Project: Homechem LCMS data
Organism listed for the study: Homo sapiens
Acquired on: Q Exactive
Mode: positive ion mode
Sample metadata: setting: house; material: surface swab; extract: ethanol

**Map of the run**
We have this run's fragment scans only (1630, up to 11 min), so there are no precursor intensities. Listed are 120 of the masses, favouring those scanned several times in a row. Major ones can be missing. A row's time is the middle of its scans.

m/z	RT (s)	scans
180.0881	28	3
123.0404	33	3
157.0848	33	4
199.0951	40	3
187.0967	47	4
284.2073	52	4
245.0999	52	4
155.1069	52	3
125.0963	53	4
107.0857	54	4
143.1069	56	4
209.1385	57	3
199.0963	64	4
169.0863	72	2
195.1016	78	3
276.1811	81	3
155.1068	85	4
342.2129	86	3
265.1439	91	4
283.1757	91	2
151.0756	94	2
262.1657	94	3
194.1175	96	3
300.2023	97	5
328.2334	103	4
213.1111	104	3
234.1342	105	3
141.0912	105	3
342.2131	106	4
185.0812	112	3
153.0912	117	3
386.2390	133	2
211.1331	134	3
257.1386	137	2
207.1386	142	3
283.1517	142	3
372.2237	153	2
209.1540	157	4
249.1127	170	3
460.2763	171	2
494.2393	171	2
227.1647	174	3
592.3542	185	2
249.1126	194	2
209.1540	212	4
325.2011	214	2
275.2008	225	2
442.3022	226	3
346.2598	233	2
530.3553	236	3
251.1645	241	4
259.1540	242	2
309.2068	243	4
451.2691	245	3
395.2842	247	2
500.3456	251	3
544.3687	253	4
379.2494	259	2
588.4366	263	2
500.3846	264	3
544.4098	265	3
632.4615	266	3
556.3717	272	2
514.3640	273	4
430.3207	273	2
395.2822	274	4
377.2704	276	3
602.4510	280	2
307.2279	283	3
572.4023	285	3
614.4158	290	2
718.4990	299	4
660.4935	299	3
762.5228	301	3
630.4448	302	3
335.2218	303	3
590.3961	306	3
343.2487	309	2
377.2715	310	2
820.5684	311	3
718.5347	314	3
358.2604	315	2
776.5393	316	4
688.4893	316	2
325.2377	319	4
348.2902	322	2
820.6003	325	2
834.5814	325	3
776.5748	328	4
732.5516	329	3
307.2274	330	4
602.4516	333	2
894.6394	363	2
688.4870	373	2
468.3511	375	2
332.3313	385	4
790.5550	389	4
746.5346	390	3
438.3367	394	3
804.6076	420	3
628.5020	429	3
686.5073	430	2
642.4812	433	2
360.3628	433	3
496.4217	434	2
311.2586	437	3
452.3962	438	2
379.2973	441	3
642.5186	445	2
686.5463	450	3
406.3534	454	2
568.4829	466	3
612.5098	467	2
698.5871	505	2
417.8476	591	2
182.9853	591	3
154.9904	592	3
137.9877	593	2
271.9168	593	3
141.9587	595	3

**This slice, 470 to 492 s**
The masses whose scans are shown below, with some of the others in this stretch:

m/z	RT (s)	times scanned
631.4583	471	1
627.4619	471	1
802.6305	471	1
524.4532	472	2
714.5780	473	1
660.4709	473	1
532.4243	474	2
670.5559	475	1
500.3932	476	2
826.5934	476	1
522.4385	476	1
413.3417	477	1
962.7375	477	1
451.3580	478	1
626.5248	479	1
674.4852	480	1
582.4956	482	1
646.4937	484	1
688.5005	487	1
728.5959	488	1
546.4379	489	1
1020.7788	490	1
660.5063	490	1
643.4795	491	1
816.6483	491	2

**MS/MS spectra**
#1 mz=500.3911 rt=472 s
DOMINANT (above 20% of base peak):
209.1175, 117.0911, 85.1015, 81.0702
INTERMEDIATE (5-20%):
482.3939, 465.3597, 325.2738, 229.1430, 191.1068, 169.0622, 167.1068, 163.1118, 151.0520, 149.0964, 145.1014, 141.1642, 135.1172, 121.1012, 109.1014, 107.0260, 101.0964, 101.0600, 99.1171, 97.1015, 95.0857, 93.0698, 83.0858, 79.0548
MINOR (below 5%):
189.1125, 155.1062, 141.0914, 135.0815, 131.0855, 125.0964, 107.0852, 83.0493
By mass alone: 163.1118 C11H15O+, 149.0964 C10H13O+, 145.1014 C11H13+, 141.1642 C10H21+, 135.1172 C10H15+, 121.1012 C9H13+, 117.0911 C6H13O2+, 109.1014 C8H13+, 101.0964 C6H13O+, 101.0600 C5H9O2+, 99.1171 C7H15+, 97.1015 C7H13+, 95.0857 C7H11+, 93.0698 C7H9+, 85.1015 C6H13+, 83.0858 C6H11+, 81.0702 C6H9+, 79.0548 C6H7+. Formula: undetermined. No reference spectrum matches.

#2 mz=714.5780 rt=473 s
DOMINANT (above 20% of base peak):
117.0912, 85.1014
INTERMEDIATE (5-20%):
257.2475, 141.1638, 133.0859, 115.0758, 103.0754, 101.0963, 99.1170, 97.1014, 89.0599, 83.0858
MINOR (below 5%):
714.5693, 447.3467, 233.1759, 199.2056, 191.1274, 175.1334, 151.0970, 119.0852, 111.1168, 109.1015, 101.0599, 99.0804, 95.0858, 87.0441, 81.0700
By mass alone: 141.1638 C10H21+, 117.0912 C6H13O2+, 115.0758 C6H11O2+, 103.0754 C5H11O2+, 101.0963 C6H13O+, 99.1170 C7H15+, 97.1014 C7H13+, 89.0599 C4H9O2+, 85.1014 C6H13+, 83.0858 C6H11+. Possible markers: 89.0599 (polyethylene glycol unit). Candidate ion formulas, none certain: C41H81NO6P+ 0.24. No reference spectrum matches.

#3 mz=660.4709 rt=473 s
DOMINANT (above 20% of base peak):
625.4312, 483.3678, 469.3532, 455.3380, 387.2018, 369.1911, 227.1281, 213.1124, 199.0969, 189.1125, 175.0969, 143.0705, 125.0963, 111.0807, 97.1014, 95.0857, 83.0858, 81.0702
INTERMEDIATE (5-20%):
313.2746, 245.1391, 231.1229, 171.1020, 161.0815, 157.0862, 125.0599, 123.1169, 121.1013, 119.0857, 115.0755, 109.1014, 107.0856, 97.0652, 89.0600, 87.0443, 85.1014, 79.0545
Tentative composition C35H66NO10+.
Annotated peaks: 625.4312: C35H61O9+ (H2O + NH3 lost) | 483.3678: C28H51O6+ (C7H15NO4 lost) | 469.3532: C27H49O6+ (C8H17NO4 lost) | 455.3380: C26H47O6+ | 387.2018: C19H31O8+ | 313.2746: C19H37O3+ | 245.1391: C12H21O5+ | 231.1229: C11H19O5+ | 227.1281: C12H19O4+ | 213.1124: C11H17O4+ | 199.0969: C10H15O4+ | 189.1125: C9H17O4+ | 175.0969: C8H15O4+ | 171.1020: C9H15O3+ | 161.0815: C7H13O4+ | 157.0862: C8H13O3+ | 143.0705: C7H11O3+ | 125.0963: C8H13O+ | 125.0599: C7H9O2+ | 123.1169: C9H15+ | 121.1013: C9H13+ | 119.0857: C9H11+ | 115.0755: C6H11O2+ | 111.0807: C7H11O+ | 109.1014: C8H13+ | 107.0856: C8H11+ | 97.1014: C7H13+ | 97.0652: C6H9O+ | 95.0857: C7H11+ | 87.0443: C4H7O2+ | 85.1014: C6H13+ | 83.0858: C6H11+ | 81.0702: C6H9+ | 79.0545: C6H7+

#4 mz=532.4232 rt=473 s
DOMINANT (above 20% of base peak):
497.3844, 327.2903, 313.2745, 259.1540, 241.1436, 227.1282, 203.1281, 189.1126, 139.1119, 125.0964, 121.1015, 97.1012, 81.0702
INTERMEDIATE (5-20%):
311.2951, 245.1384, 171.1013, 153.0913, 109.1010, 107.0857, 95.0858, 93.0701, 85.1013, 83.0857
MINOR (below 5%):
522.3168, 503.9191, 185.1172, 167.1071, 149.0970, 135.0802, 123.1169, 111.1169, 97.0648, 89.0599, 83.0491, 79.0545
Tentative composition C29H58NO7+.
Annotated peaks: 497.3844: C29H53O6+ (H2O + NH3 lost) | 327.2903: C20H39O3+ | 313.2745: C19H37O3+ | 311.2951: C20H39O2+ | 259.1540: C13H23O5+ | 245.1384: C12H21O5+ | 241.1436: C13H21O4+ | 227.1282: C12H19O4+ | 203.1281: C10H19O4+ | 189.1126: C9H17O4+ | 171.1013: C9H15O3+ | 153.0913: C9H13O2+ | 139.1119: C9H15O+ | 125.0964: C8H13O+ | 123.1169: C9H15+ | 121.1015: C9H13+ | 111.1169: C8H15+ | 109.1010: C8H13+ | 107.0857: C8H11+ | 97.1012: C7H13+ | 97.0648: C6H9O+ | 95.0858: C7H11+ | 93.0701: C7H9+ | 85.1013: C6H13+ | 83.0857: C6H11+ | 81.0702: C6H9+ | 79.0545: C6H7+

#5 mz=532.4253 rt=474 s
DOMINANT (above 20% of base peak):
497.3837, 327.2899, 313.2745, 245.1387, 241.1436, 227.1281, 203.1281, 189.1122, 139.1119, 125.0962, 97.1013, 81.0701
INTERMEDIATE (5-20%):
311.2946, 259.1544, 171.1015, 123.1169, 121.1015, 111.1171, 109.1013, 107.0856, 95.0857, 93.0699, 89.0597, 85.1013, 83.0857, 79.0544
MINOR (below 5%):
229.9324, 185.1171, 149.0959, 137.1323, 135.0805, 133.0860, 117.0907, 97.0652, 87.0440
By mass alone: 171.1015 C9H15O3+, 139.1119 C9H15O+, 125.0962 C8H13O+, 123.1169 C9H15+, 121.1015 C9H13+, 111.1171 C8H15+, 109.1013 C8H13+, 107.0856 C8H11+, 97.1013 C7H13+, 95.0857 C7H11+, 93.0699 C7H9+, 89.0597 C4H9O2+, 85.1013 C6H13+, 83.0857 C6H11+, 81.0701 C6H9+, 79.0544 C6H7+. Formula: undetermined. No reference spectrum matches.

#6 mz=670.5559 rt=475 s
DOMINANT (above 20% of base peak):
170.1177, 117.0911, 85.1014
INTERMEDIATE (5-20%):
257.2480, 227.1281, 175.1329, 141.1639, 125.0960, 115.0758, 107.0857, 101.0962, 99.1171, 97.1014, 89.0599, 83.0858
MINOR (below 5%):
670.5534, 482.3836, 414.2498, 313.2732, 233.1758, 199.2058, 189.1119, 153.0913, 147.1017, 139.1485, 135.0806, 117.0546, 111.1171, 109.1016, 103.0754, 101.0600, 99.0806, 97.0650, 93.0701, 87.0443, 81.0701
By mass alone: 170.1177 C9H16NO2+, 141.1639 C10H21+, 125.0960 C8H13O+, 117.0911 C6H13O2+, 115.0758 C6H11O2+, 107.0857 C8H11+, 101.0962 C6H13O+, 99.1171 C7H15+, 97.1014 C7H13+, 89.0599 C4H9O2+, 85.1014 C6H13+, 83.0858 C6H11+. Possible markers: 89.0599 (polyethylene glycol unit). Candidate ion formulas, none certain: C39H77NO5P+ 0.13. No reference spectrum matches.

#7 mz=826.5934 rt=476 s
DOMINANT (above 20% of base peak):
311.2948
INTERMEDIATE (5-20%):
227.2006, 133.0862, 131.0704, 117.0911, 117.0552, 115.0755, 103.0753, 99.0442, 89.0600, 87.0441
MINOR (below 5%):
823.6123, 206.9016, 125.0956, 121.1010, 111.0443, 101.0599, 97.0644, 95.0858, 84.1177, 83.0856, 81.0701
By mass alone: 131.0704 C6H11O3+, 117.0911 C6H13O2+, 117.0552 C5H9O3+, 115.0755 C6H11O2+, 103.0753 C5H11O2+, 99.0442 C5H7O2+, 89.0600 C4H9O2+, 87.0441 C4H7O2+. Possible markers: 89.0600 (polyethylene glycol unit). Formula: undetermined. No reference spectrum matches.

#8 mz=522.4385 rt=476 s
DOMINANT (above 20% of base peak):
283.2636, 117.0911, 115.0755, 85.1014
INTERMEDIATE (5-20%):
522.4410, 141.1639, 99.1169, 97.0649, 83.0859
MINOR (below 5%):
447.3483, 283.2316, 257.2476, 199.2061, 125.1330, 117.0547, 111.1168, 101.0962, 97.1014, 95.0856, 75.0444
Candidate ion formulas, none certain: C28H60NO7+ 0.57. The first would be C28H56O7 as [M+NH4]+. Under C28H60NO7+: fragment formulas: 283.2636 C18H35O2+, 257.2476 C16H33O2+, 141.1639 C10H21+, 117.0911 C6H13O2+, 117.0547 C5H9O3+, 115.0755 C6H11O2+, 101.0962 C6H13O+, 99.1169 C7H15+, 97.1014 C7H13+, 97.0649 C6H9O+, 85.1014 C6H13+, 83.0859 C6H11+. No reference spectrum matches.

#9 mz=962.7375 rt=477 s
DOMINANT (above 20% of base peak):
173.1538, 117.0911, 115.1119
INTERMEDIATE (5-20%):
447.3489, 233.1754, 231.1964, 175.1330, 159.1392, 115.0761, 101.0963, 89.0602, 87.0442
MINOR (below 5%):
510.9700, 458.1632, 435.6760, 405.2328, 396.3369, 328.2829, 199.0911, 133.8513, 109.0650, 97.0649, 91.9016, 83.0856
Tentative composition C49H104NO16+.
Candidates for C49H100O16 [M+NH4]+, with the chance of each: 13% CCCCOCC(C)OCC(C)OCC(C)OCC(C)OCC(C)OCC(C)OCC(C)OCC(C)OCC(C)OCC(C)OCC(C)OCC(C)OCC(C)OCC(C)OCC(C)O (in silico) | 87% not listed
Annotated peaks: 447.3489: C28H47O4+ | 233.1754: C12H25O4+ | 231.1964: C13H27O3+ | 175.1330: C9H19O3+ | 173.1538: C10H21O2+ | 117.0911: C6H13O2+ | 115.1119: C7H15O+ | 115.0761: C6H11O2+ | 109.0650: C7H9O+ | 101.0963: C6H13O+ | 89.0602: C4H9O2+ | 87.0442: C4H7O2+

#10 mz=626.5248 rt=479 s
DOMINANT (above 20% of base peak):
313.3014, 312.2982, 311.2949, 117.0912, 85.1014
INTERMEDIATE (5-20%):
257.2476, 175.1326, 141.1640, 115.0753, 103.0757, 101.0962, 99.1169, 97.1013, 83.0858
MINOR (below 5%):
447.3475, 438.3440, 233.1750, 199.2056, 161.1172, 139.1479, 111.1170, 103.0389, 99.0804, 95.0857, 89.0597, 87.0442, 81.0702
Tentative composition C33H72NO9+.
Candidates for C33H68O9 [M+NH4]+, with the chance of each: 8% CCCCCCCCCCOCC(C)OCC(C)OCC(C)OCC(C)OCC(C)OCC(C)OCCOCCOC (in silico) | 4% CCCCCCCCCCOCC(C)OCC(C)OCC(C)OCC(C)OCC(C)OCC(C)OCC(C)OCCO (in silico) | 88% not listed
Annotated peaks: 311.2949: C20H39O2+ | 257.2476: C16H33O2+ | 233.1750: C12H25O4+ | 199.2056: C13H27O+ | 175.1326: C9H19O3+ | 141.1640: C10H21+ | 117.0912: C6H13O2+ | 115.0753: C6H11O2+ | 111.1170: C8H15+ | 103.0757: C5H11O2+ | 101.0962: C6H13O+ | 99.1169: C7H15+ | 97.1013: C7H13+ | 85.1014: C6H13+ | 83.0858: C6H11+

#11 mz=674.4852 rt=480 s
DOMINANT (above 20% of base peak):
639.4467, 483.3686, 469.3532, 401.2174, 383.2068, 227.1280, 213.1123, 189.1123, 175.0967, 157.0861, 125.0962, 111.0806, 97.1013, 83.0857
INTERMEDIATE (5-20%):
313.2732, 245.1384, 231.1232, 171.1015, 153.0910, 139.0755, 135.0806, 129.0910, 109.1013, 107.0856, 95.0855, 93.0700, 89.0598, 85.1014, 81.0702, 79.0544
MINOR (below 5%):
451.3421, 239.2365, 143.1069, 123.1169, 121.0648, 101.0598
Tentative composition C36H68NO10+.
Annotated peaks: 639.4467: C36H63O9+ (H2O + NH3 lost) | 483.3686: C28H51O6+ (C8H17NO4 lost) | 469.3532: C27H49O6+ | 401.2174: C20H33O8+ | 313.2732: C19H37O3+ | 245.1384: C12H21O5+ | 231.1232: C11H19O5+ | 227.1280: C12H19O4+ | 213.1123: C11H17O4+ | 189.1123: C9H17O4+ | 175.0967: C8H15O4+ | 171.1015: C9H15O3+ | 157.0861: C8H13O3+ | 153.0910: C9H13O2+ | 139.0755: C8H11O2+ | 135.0806: C9H11O+ | 129.0910: C7H13O2+ | 125.0962: C8H13O+ | 123.1169: C9H15+ | 111.0806: C7H11O+ | 109.1013: C8H13+ | 107.0856: C8H11+ | 97.1013: C7H13+ | 95.0855: C7H11+ | 93.0700: C7H9+ | 85.1014: C6H13+ | 83.0857: C6H11+ | 81.0702: C6H9+ | 79.0544: C6H7+

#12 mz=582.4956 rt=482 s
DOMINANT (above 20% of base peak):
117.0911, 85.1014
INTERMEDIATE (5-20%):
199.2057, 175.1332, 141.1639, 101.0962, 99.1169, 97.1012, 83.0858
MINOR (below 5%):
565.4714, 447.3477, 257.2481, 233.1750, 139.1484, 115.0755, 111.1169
C31H68NO8+; most likely C31H64O8 as [M+NH4]+. No structure assigned. Likely class: Organooxygen compounds.
Candidates for C31H64O8 [M+NH4]+, with the chance of each: 19% CCCCCCCCCCOCC(C)OCC(C)OCC(C)OCC(C)OCC(C)OCC(C)OCC(C)O (in silico) | 81% not listed
Annotated peaks: 257.2481: C16H33O2+ | 233.1750: C12H25O4+ | 199.2057: C13H27O+ | 175.1332: C9H19O3+ | 141.1639: C10H21+ | 117.0911: C6H13O2+ | 101.0962: C6H13O+ | 99.1169: C7H15+ | 97.1012: C7H13+ | 85.1014: C6H13+ | 83.0858: C6H11+

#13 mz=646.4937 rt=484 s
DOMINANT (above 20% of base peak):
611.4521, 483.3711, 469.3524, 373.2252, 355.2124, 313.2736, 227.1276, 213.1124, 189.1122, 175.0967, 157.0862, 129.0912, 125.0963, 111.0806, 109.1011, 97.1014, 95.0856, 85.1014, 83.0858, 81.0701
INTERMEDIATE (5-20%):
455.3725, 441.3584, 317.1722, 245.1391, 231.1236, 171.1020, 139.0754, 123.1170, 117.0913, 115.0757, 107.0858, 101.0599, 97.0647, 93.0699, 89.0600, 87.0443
Tentative composition C35H68NO9+.
Annotated peaks: 611.4521: C35H63O8+ (H2O + NH3 lost) | 469.3524: C27H49O6+ (C8H19NO3 lost) | 455.3725: C27H51O5+ (C8H17NO4 lost) | 441.3584: C26H49O5+ | 355.2124: C19H31O6+ | 313.2736: C19H37O3+ | 245.1391: C12H21O5+ | 231.1236: C11H19O5+ | 227.1276: C12H19O4+ | 213.1124: C11H17O4+ | 189.1122: C9H17O4+ | 175.0967: C8H15O4+ | 171.1020: C9H15O3+ | 157.0862: C8H13O3+ | 139.0754: C8H11O2+ | 129.0912: C7H13O2+ | 125.0963: C8H13O+ | 123.1170: C9H15+ | 117.0913: C6H13O2+ | 115.0757: C6H11O2+ | 111.0806: C7H11O+ | 109.1011: C8H13+ | 107.0858: C8H11+ | 101.0599: C5H9O2+ | 97.1014: C7H13+ | 97.0647: C6H9O+ | 95.0856: C7H11+ | 93.0699: C7H9+ | 87.0443: C4H7O2+ | 85.1014: C6H13+ | 83.0858: C6H11+ | 81.0701: C6H9+

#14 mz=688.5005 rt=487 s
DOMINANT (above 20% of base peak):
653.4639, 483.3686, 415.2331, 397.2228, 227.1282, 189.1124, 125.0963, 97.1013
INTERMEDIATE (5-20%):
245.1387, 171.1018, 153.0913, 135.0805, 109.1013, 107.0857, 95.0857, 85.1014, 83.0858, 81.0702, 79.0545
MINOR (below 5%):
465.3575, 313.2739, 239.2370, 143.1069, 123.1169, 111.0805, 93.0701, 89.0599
Tentative composition C37H70NO10+.
Annotated peaks: 653.4639: C37H65O9+ (H2O + NH3 lost) | 483.3686: C28H51O6+ | 415.2331: C21H35O8+ | 313.2739: C19H37O3+ | 245.1387: C12H21O5+ | 227.1282: C12H19O4+ | 189.1124: C9H17O4+ | 171.1018: C9H15O3+ | 153.0913: C9H13O2+ | 143.1069: C8H15O2+ | 135.0805: C9H11O+ | 125.0963: C8H13O+ | 109.1013: C8H13+ | 107.0857: C8H11+ | 97.1013: C7H13+ | 95.0857: C7H11+ | 93.0701: C7H9+ | 85.1014: C6H13+ | 83.0858: C6H11+ | 81.0702: C6H9+ | 79.0545: C6H7+

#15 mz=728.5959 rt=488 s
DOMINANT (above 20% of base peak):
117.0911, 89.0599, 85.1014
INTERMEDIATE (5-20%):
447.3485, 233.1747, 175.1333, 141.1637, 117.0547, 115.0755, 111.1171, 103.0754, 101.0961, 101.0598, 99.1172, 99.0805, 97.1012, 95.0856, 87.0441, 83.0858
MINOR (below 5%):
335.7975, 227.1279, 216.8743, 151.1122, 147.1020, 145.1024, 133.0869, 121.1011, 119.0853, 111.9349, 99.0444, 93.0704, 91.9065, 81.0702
Candidate ion formulas, none certain: C42H83NO6P+ 0.86. Under C42H83NO6P+: peaks explained: 175.1333 C9H19O3+, 151.1122 C10H15O+, 147.1020 C7H15O3+, 141.1637 C10H21+, 121.1011 C9H13+, 119.0853 C9H11+, 117.0911 C6H13O2+, 117.0547 C5H9O3+, 115.0755 C6H11O2+, 111.1171 C8H15+, 103.0754 C5H11O2+, 101.0961 C6H13O+, 101.0598 C5H9O2+, 99.1172 C7H15+, 99.0805 C6H11O+, 99.0444 C5H7O2+, 97.1012 C7H13+, 95.0856 C7H11+, 93.0704 C7H9+, 87.0441 C4H7O2+, 85.1014 C6H13+, 83.0858 C6H11+, 81.0702 C6H9+. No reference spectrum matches.

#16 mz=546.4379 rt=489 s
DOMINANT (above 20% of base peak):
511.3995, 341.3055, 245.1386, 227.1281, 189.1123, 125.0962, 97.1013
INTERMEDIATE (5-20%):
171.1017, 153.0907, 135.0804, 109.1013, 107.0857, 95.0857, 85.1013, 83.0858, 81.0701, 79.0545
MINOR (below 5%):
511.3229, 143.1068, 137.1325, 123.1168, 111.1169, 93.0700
Composition C30H60NO7+; not identified further. Likely class: Glycerolipids.
Annotated peaks: 511.3995: C30H55O6+ (H2O + NH3 lost) | 341.3055: C21H41O3+ | 245.1386: C12H21O5+ | 227.1281: C12H19O4+ | 189.1123: C9H17O4+ | 171.1017: C9H15O3+ | 153.0907: C9H13O2+ | 143.1068: C8H15O2+ | 135.0804: C9H11O+ | 125.0962: C8H13O+ | 109.1013: C8H13+ | 107.0857: C8H11+ | 97.1013: C7H13+ | 95.0857: C7H11+ | 85.1013: C6H13+ | 83.0858: C6H11+ | 81.0701: C6H9+ | 79.0545: C6H7+

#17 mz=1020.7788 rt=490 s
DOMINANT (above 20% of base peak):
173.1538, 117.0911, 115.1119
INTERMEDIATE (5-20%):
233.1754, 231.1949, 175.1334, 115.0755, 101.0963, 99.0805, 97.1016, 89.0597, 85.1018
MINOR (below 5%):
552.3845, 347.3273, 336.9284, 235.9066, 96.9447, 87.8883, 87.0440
Tentative composition C52H110NO17+.
Candidates for C52H106O17 [M+NH4]+, with the chance of each: 48% CCCCOCC(C)OCC(C)OCC(C)OCC(C)OCC(C)OCC(C)OCC(C)OCC(C)OCC(C)OCC(C)OCC(C)OCC(C)OCC(C)OCC(C)OCC(C)OCC(C)O | 52% not listed
Annotated peaks: 233.1754: C12H25O4+ | 231.1949: C13H27O3+ | 175.1334: C9H19O3+ | 173.1538: C10H21O2+ | 117.0911: C6H13O2+ | 115.1119: C7H15O+ | 115.0755: C6H11O2+ | 101.0963: C6H13O+ | 99.0805: C6H11O+ | 97.1016: C7H13+ | 89.0597: C4H9O2+ | 87.0440: C4H7O2+ | 85.1018: C6H13+

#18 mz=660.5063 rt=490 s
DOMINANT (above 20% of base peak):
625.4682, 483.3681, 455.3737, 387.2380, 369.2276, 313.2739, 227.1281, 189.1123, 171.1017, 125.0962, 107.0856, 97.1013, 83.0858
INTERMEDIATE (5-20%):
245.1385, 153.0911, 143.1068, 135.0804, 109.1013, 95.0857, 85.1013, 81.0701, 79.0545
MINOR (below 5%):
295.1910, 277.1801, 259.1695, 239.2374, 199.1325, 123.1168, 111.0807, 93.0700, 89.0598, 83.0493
Tentative composition C36H70NO9+.
Annotated peaks: 625.4682: C36H65O8+ (H2O + NH3 lost) | 483.3681: C28H51O6+ (C8H19NO3 lost) | 455.3737: C27H51O5+ | 387.2380: C20H35O7+ | 313.2739: C19H37O3+ | 245.1385: C12H21O5+ | 239.2374: C16H31O+ | 227.1281: C12H19O4+ | 189.1123: C9H17O4+ | 171.1017: C9H15O3+ | 153.0911: C9H13O2+ | 143.1068: C8H15O2+ | 135.0804: C9H11O+ | 125.0962: C8H13O+ | 123.1168: C9H15+ | 109.1013: C8H13+ | 107.0856: C8H11+ | 97.1013: C7H13+ | 95.0857: C7H11+ | 93.0700: C7H9+ | 85.1013: C6H13+ | 83.0858: C6H11+ | 81.0701: C6H9+ | 79.0545: C6H7+

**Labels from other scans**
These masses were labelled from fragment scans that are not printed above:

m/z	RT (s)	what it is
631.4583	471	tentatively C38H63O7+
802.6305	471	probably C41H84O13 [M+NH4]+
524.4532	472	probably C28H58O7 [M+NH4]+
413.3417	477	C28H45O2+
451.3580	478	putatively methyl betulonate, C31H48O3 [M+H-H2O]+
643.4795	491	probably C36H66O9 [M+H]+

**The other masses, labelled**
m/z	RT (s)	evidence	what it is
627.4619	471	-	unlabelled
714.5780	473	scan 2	unlabelled
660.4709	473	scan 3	tentatively C35H66NO10+
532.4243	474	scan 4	tentatively C29H58NO7+
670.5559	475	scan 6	unlabelled
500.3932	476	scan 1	unlabelled
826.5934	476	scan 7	unlabelled
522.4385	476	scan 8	unlabelled
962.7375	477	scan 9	tentatively C49H104NO16+
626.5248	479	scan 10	tentatively C33H72NO9+
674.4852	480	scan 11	tentatively C36H68NO10+
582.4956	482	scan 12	probably C31H64O8 [M+NH4]+
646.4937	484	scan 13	tentatively C35H68NO9+
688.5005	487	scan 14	tentatively C37H70NO10+
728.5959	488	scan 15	unlabelled
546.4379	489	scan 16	C30H60NO7+
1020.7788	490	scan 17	tentatively C52H110NO17+
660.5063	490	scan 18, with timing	probably [M+NH4]+ of the molecule that gives 643.4795 (C36H66O9)
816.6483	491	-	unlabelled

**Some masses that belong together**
- At 491 s, 2 masses probably come from one molecule, C36H66O9: 643.4795 [M+H]+ and 660.5063 [M+NH4]+.